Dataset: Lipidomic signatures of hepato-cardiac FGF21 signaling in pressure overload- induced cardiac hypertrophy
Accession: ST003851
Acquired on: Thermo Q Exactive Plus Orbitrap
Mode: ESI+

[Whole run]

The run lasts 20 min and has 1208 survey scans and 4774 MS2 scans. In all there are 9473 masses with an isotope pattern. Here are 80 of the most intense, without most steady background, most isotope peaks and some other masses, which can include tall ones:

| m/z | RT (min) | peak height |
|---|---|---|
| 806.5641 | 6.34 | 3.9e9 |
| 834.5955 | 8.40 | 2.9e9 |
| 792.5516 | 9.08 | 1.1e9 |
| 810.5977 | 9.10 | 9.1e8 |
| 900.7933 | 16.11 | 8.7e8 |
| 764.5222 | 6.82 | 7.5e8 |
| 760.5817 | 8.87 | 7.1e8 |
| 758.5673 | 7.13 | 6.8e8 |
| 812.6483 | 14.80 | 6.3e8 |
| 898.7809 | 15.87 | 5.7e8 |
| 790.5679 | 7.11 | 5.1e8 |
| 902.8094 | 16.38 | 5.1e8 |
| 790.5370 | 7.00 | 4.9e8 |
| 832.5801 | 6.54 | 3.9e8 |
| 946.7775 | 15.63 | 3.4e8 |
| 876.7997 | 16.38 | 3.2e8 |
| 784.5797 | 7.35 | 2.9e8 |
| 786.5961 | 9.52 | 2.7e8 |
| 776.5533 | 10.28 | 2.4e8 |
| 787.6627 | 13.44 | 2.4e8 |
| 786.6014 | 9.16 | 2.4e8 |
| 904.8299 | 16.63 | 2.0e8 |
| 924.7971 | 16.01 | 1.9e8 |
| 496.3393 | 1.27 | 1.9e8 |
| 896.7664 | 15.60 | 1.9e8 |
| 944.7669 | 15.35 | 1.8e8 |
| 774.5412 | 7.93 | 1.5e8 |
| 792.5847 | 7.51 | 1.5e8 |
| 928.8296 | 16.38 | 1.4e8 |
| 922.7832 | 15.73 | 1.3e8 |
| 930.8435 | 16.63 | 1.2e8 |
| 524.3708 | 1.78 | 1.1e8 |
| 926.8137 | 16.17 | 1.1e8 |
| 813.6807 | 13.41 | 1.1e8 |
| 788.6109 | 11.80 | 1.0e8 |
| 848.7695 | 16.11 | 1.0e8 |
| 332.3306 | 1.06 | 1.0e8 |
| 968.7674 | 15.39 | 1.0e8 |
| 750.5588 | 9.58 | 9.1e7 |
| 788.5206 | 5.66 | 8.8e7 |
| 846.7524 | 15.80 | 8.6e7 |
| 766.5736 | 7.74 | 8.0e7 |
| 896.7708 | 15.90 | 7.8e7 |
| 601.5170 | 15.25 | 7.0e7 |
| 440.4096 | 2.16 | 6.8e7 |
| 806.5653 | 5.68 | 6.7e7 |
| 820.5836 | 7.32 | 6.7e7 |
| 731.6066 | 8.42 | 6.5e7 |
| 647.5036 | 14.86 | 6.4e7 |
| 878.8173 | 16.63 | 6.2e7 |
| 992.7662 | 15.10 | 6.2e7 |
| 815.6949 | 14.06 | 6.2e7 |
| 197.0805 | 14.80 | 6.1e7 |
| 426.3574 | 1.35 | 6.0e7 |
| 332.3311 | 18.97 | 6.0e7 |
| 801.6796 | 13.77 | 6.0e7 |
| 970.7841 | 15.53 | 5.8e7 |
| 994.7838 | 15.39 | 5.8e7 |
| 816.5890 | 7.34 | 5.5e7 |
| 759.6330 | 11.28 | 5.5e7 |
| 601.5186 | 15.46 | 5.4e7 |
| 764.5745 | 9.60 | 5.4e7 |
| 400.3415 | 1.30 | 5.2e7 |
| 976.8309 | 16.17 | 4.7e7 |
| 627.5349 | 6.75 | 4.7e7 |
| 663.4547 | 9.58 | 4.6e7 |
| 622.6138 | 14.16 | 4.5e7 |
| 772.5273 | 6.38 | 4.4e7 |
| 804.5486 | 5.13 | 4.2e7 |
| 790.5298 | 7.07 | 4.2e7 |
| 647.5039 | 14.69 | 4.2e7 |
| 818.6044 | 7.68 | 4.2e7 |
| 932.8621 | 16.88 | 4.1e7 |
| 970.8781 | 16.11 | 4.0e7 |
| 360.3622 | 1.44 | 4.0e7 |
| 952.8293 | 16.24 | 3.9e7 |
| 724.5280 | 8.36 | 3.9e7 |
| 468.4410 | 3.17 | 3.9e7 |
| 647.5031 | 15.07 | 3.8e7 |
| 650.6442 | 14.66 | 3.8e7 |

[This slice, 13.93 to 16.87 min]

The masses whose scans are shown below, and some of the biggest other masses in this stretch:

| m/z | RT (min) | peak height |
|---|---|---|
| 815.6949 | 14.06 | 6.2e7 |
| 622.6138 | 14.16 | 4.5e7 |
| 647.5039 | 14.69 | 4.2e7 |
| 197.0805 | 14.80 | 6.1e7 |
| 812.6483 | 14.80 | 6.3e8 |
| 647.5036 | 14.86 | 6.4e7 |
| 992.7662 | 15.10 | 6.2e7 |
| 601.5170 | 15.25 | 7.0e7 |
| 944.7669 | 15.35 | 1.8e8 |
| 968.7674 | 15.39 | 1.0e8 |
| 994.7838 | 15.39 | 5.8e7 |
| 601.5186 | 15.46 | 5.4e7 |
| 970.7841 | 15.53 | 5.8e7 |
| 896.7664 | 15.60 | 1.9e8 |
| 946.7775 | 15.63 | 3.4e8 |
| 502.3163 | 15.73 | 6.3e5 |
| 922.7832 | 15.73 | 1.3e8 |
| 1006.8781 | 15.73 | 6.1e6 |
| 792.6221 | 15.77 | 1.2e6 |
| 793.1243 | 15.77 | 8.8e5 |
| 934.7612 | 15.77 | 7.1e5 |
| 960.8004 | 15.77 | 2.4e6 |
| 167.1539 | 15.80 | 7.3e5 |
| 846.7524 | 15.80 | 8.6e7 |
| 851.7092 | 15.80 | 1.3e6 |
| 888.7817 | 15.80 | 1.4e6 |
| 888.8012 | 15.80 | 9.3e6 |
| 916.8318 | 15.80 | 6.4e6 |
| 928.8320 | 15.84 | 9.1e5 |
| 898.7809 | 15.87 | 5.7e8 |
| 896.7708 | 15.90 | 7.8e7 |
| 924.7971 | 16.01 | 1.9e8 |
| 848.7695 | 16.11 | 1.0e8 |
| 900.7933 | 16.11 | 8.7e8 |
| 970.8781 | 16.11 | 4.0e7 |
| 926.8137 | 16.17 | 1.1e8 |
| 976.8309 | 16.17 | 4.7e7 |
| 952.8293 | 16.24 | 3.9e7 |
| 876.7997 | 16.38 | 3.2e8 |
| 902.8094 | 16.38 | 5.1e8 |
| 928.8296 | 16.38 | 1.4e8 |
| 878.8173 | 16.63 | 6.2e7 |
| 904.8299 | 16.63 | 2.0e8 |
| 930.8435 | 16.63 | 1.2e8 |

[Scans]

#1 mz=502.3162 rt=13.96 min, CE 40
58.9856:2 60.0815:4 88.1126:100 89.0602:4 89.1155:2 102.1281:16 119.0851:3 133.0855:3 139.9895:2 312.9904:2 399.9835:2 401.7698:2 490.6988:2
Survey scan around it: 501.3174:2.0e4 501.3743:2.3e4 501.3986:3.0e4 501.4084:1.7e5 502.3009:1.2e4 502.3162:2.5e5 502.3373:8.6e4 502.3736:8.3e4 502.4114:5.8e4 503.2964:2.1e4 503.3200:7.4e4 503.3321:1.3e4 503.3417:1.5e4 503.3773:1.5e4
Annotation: Ion formula probably C29H44NO6+. This spectrum alone may not be enough to confirm it. The spectrum may be mixed.

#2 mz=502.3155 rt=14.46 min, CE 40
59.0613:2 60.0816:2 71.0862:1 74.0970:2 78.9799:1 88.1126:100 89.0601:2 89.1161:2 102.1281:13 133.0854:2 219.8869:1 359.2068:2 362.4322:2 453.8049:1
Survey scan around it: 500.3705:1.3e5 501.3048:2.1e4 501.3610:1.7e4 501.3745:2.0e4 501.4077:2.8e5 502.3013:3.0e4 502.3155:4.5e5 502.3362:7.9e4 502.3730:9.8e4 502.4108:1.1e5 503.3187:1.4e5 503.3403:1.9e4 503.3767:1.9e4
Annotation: Ion formula probably C29H44NO6+. This spectrum alone may not be enough to confirm it.

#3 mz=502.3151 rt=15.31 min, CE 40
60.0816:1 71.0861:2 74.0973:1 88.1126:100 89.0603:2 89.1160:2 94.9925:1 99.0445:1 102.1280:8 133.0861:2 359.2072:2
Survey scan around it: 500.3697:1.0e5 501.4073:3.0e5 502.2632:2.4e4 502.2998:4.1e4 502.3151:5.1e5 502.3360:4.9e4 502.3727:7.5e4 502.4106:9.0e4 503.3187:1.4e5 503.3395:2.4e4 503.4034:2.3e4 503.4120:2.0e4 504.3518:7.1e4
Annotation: Ion formula probably C29H44NO6+. This spectrum alone may not be enough to confirm it.

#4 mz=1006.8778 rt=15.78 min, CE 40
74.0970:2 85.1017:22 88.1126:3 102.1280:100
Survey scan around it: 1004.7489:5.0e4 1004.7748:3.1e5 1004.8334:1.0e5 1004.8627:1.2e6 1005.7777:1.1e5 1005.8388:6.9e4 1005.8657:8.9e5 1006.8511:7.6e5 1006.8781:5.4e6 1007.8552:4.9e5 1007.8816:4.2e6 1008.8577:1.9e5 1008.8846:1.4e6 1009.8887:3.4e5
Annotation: Ion formula probably C65H116NO6+.
Annotated peaks: 85.1017 C6H13+

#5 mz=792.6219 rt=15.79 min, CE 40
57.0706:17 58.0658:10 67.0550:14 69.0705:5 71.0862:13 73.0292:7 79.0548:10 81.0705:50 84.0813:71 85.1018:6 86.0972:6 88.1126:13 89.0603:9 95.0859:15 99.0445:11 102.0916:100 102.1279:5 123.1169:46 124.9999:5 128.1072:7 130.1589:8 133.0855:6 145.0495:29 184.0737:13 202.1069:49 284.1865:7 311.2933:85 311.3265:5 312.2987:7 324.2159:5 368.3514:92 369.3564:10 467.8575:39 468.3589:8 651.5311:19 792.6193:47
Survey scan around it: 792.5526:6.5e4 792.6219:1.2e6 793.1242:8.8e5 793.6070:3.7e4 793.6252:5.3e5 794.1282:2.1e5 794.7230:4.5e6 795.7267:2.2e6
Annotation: Fragments with one fitting formula: 130.1589 C8H20N+, 123.1169 C9H15+, 102.1279 C6H16N+, 99.0445 C5H7O2+, 95.0859 C7H11+, 89.0603 C4H9O2+, 88.1126 C5H14N+, 86.0972 C5H12N+, 85.1018 C6H13+, 84.0813 C5H10N+, 81.0705 C6H9+, 79.0548 C6H7+, 73.0292 C3H5O2+, 71.0862 C5H11+, 69.0705 C5H9+, 67.0550 C5H7+, 58.0658 C3H8N+, 57.0706 C4H9+.

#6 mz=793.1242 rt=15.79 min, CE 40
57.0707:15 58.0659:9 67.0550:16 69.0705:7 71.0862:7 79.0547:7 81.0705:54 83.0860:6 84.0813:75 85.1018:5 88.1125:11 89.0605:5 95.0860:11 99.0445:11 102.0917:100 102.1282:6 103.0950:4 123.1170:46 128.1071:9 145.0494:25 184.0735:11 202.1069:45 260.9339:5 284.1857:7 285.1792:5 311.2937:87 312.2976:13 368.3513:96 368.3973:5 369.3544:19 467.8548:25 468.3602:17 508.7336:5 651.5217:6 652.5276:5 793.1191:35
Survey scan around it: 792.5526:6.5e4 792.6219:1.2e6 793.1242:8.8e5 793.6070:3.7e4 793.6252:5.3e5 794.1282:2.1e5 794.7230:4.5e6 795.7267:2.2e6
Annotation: Fragments with one fitting formula: 123.1170 C9H15+, 102.1282 C6H16N+, 99.0445 C5H7O2+, 95.0860 C7H11+, 88.1125 C5H14N+, 85.1018 C6H13+, 84.0813 C5H10N+, 83.0860 C6H11+, 81.0705 C6H9+, 79.0547 C6H7+, 71.0862 C5H11+, 69.0705 C5H9+, 67.0550 C5H7+, 58.0659 C3H8N+, 57.0707 C4H9+.

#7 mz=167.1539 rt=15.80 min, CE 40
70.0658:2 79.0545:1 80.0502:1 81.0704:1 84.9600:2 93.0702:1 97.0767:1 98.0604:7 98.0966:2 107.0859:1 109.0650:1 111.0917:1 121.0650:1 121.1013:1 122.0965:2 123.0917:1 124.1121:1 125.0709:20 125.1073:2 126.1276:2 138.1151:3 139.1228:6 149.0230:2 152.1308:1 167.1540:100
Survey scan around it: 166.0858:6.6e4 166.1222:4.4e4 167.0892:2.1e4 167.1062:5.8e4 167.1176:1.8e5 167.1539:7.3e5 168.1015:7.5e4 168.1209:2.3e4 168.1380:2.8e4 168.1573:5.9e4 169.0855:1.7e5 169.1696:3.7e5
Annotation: Ion formula probably C10H19N2+.

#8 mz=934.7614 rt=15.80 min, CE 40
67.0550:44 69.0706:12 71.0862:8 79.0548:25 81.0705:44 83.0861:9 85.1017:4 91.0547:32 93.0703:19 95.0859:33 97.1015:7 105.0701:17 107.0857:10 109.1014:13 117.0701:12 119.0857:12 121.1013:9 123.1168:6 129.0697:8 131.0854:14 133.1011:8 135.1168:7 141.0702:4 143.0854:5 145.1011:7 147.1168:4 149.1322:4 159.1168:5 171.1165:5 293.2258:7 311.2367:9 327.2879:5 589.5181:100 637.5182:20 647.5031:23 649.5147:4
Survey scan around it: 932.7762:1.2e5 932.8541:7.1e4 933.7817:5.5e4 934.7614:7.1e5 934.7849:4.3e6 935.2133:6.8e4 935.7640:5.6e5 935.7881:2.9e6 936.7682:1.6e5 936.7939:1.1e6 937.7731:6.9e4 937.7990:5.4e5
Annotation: Fragments with one fitting formula: 145.1011 C11H13+, 143.0854 C11H11+, 135.1168 C10H15+, 133.1011 C10H13+, 131.0854 C10H11+, 129.0697 C10H9+, 123.1168 C9H15+, 121.1013 C9H13+, 119.0857 C9H11+, 117.0701 C9H9+, 109.1014 C8H13+, 107.0857 C8H11+, 105.0701 C8H9+, 97.1015 C7H13+, 95.0859 C7H11+, 93.0703 C7H9+, 91.0547 C7H7+, 83.0861 C6H11+, 81.0705 C6H9+, 79.0548 C6H7+, 71.0862 C5H11+, 69.0706 C5H9+, 67.0550 C5H7+. The spectrum may be mixed.

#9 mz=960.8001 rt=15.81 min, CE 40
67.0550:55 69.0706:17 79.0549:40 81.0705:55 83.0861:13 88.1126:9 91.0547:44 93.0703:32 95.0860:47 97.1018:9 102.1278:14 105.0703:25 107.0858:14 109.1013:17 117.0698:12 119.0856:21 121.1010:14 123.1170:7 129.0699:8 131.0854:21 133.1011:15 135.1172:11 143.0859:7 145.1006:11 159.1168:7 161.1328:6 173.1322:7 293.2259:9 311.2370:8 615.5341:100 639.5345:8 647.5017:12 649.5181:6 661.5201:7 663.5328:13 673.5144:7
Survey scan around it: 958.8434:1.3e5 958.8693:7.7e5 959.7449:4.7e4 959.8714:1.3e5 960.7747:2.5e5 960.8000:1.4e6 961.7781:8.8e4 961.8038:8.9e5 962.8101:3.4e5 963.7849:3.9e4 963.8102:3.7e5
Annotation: The ion is C62H106NO6+.
Annotated peaks: 67.0550 C5H7+; 69.0706 C5H9+; 79.0549 C6H7+; 81.0705 C6H9+; 83.0861 C6H11+; 91.0547 C7H7+; 93.0703 C7H9+; 95.0860 C7H11+; 97.1018 C7H13+; 105.0703 C8H9+; 107.0858 C8H11+; 109.1013 C8H13+; 117.0698 C9H9+; 119.0856 C9H11+; 121.1010 C9H13+; 123.1170 C9H15+; 129.0699 C10H9+; 131.0854 C10H11+; 133.1011 C10H13+; 135.1172 C10H15+; 143.0859 C11H11+; 159.1168 C12H15+; 161.1328 C12H17+; 173.1322 C13H17+; 293.2259 C22H29+; 311.2370 C22H31O+; 615.5341 C40H71O4+; 639.5345 C42H71O4+; 649.5181 C43H69O4+; 661.5201 C44H69O4+

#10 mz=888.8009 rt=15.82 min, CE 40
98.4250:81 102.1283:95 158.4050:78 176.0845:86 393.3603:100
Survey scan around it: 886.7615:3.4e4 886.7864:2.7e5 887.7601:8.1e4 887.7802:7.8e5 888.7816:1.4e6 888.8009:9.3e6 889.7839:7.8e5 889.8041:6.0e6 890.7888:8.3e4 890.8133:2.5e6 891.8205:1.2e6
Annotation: The ion is C56H106NO6+.
Annotated peaks: 176.0845 C11H12O2+•

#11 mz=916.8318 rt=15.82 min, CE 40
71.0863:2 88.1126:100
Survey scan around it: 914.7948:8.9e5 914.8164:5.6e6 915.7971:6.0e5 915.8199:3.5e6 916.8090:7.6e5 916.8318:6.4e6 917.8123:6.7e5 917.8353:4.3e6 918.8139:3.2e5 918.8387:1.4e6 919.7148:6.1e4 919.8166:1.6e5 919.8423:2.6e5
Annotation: Ion formula probably C58H110NO6+.

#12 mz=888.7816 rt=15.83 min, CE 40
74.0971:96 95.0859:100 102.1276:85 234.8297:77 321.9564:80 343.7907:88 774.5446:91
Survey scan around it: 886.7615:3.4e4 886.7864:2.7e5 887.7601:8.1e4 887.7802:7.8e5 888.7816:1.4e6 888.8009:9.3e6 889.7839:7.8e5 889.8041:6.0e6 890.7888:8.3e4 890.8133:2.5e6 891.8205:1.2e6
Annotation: Ion formula probably C56H104NO6+. The selected precursor is its M+2 isotope peak. The spectrum may be mixed.

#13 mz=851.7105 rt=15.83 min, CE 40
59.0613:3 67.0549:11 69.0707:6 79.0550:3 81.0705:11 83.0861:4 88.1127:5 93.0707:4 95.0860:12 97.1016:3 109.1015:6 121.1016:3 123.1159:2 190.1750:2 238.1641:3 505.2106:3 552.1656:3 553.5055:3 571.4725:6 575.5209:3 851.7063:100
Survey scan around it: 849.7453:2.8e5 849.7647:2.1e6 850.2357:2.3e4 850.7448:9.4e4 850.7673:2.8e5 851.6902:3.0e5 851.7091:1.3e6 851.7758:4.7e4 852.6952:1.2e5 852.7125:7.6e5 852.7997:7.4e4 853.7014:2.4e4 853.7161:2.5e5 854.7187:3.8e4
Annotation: Fragments with one fitting formula: 121.1016 C9H13+, 109.1015 C8H13+, 97.1016 C7H13+, 95.0860 C7H11+, 93.0707 C7H9+, 88.1127 C5H14N+, 83.0861 C6H11+, 81.0705 C6H9+, 79.0550 C6H7+, 69.0707 C5H9+, 67.0549 C5H7+, 59.0613 C2H7N2+.

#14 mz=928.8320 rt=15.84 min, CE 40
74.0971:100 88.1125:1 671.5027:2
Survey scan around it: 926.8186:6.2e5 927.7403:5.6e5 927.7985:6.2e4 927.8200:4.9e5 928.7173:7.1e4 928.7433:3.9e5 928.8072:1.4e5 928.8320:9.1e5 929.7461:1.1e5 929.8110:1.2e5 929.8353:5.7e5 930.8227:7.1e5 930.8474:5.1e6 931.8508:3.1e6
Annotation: The ion is C59H110NO6+. Class: Glycerolipids.

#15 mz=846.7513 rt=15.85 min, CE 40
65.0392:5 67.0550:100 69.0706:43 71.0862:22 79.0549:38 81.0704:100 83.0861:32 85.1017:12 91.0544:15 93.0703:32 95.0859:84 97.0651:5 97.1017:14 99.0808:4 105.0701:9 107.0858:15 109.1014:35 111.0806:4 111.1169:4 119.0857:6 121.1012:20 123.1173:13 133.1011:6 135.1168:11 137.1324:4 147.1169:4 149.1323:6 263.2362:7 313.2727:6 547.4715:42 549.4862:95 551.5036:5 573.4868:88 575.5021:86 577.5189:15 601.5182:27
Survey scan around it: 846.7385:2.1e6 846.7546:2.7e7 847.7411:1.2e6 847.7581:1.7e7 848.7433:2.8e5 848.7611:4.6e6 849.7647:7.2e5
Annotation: Level 3: TG 50:3 | C53H96O6 | [M+NH4]+. Only the total of carbons and double bonds is known.
Annotated peaks: 65.0392 C5H5+; 67.0550 C5H7+; 69.0706 C5H9+; 71.0862 C5H11+; 79.0549 C6H7+; 81.0704 C6H9+; 83.0861 C6H11+; 85.1017 C6H13+; 91.0544 C7H7+; 93.0703 C7H9+; 95.0859 C7H11+; 97.0651 C6H9O+; 97.1017 C7H13+; 105.0701 C8H9+; 107.0858 C8H11+; 109.1014 C8H13+; 111.0806 C7H11O+; 119.0857 C9H11+; 121.1012 C9H13+; 123.1173 C9H15+; 133.1011 C10H13+; 135.1168 C10H15+; 137.1324 C10H17+; 147.1169 C11H15+; 149.1323 C11H17+; 547.4715 C35H63O4+; 551.5036 C35H67O4+; 573.4868 C37H65O4+; 575.5021 C37H67O4+; 577.5189 C37H69O4+; 601.5182 C39H69O4+

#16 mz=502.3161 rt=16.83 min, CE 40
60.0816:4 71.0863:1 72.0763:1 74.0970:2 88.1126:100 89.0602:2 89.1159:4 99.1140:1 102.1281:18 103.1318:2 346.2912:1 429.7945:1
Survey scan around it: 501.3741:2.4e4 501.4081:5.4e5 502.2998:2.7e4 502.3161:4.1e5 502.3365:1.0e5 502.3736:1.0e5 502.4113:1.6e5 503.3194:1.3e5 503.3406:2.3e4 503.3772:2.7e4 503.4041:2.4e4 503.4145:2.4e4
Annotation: Ion formula probably C29H44NO6+. This spectrum alone may not be enough to confirm it. The spectrum may be mixed.

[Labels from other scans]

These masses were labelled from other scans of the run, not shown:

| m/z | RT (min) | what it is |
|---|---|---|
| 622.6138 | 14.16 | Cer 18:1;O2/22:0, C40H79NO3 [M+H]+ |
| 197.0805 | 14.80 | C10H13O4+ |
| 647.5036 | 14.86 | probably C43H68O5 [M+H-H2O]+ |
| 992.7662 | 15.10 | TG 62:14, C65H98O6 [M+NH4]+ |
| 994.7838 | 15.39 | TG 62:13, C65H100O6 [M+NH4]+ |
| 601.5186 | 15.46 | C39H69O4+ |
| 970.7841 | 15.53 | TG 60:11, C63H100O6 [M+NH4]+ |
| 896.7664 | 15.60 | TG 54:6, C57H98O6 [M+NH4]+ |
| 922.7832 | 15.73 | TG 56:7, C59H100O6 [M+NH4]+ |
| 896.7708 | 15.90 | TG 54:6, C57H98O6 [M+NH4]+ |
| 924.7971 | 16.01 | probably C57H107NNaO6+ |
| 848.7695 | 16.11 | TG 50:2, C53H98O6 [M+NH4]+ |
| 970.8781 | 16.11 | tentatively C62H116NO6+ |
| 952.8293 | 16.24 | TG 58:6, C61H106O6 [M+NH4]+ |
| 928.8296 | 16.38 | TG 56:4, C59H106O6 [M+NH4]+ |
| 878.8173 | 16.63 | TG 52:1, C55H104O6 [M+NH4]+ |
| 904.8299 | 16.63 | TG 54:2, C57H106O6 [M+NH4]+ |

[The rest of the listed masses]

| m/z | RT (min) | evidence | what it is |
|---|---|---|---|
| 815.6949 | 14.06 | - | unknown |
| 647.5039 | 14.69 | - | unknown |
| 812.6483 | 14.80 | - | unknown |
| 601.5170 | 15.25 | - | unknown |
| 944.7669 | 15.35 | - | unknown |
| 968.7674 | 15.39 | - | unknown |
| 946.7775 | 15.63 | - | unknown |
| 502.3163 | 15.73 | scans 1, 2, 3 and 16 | tentatively C29H44NO6+ (the spectrum may be mixed) |
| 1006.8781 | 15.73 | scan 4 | tentatively C65H116NO6+ |
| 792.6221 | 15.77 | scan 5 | unknown |
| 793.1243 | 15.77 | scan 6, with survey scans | probably an isotope peak of 792.6221 |
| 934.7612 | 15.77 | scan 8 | unknown |
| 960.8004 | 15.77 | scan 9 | C62H106NO6+ |
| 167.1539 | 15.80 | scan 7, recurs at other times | tentatively C10H19N2+ (perhaps background, or a peak's tail) |
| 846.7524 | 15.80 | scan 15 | TG 50:3, C53H96O6 [M+NH4]+ |
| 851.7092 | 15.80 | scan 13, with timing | probably [M+Na]+ of the molecule that gives 846.7524 (TG 50:3) |
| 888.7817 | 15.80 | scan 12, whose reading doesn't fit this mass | unknown |
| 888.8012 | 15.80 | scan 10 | C56H106NO6+ |
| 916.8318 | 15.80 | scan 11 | tentatively C58H110NO6+ |
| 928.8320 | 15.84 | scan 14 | C59H110NO6+ |
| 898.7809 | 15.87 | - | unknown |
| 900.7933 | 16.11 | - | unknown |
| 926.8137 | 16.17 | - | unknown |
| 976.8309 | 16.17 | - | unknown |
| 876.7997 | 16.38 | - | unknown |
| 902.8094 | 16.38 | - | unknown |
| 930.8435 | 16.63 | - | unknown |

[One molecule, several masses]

- At 15.80 min, 2 masses probably come from one molecule, TG 50:3 (C53H96O6): 846.7524 [M+NH4]+ and 851.7092 [M+Na]+.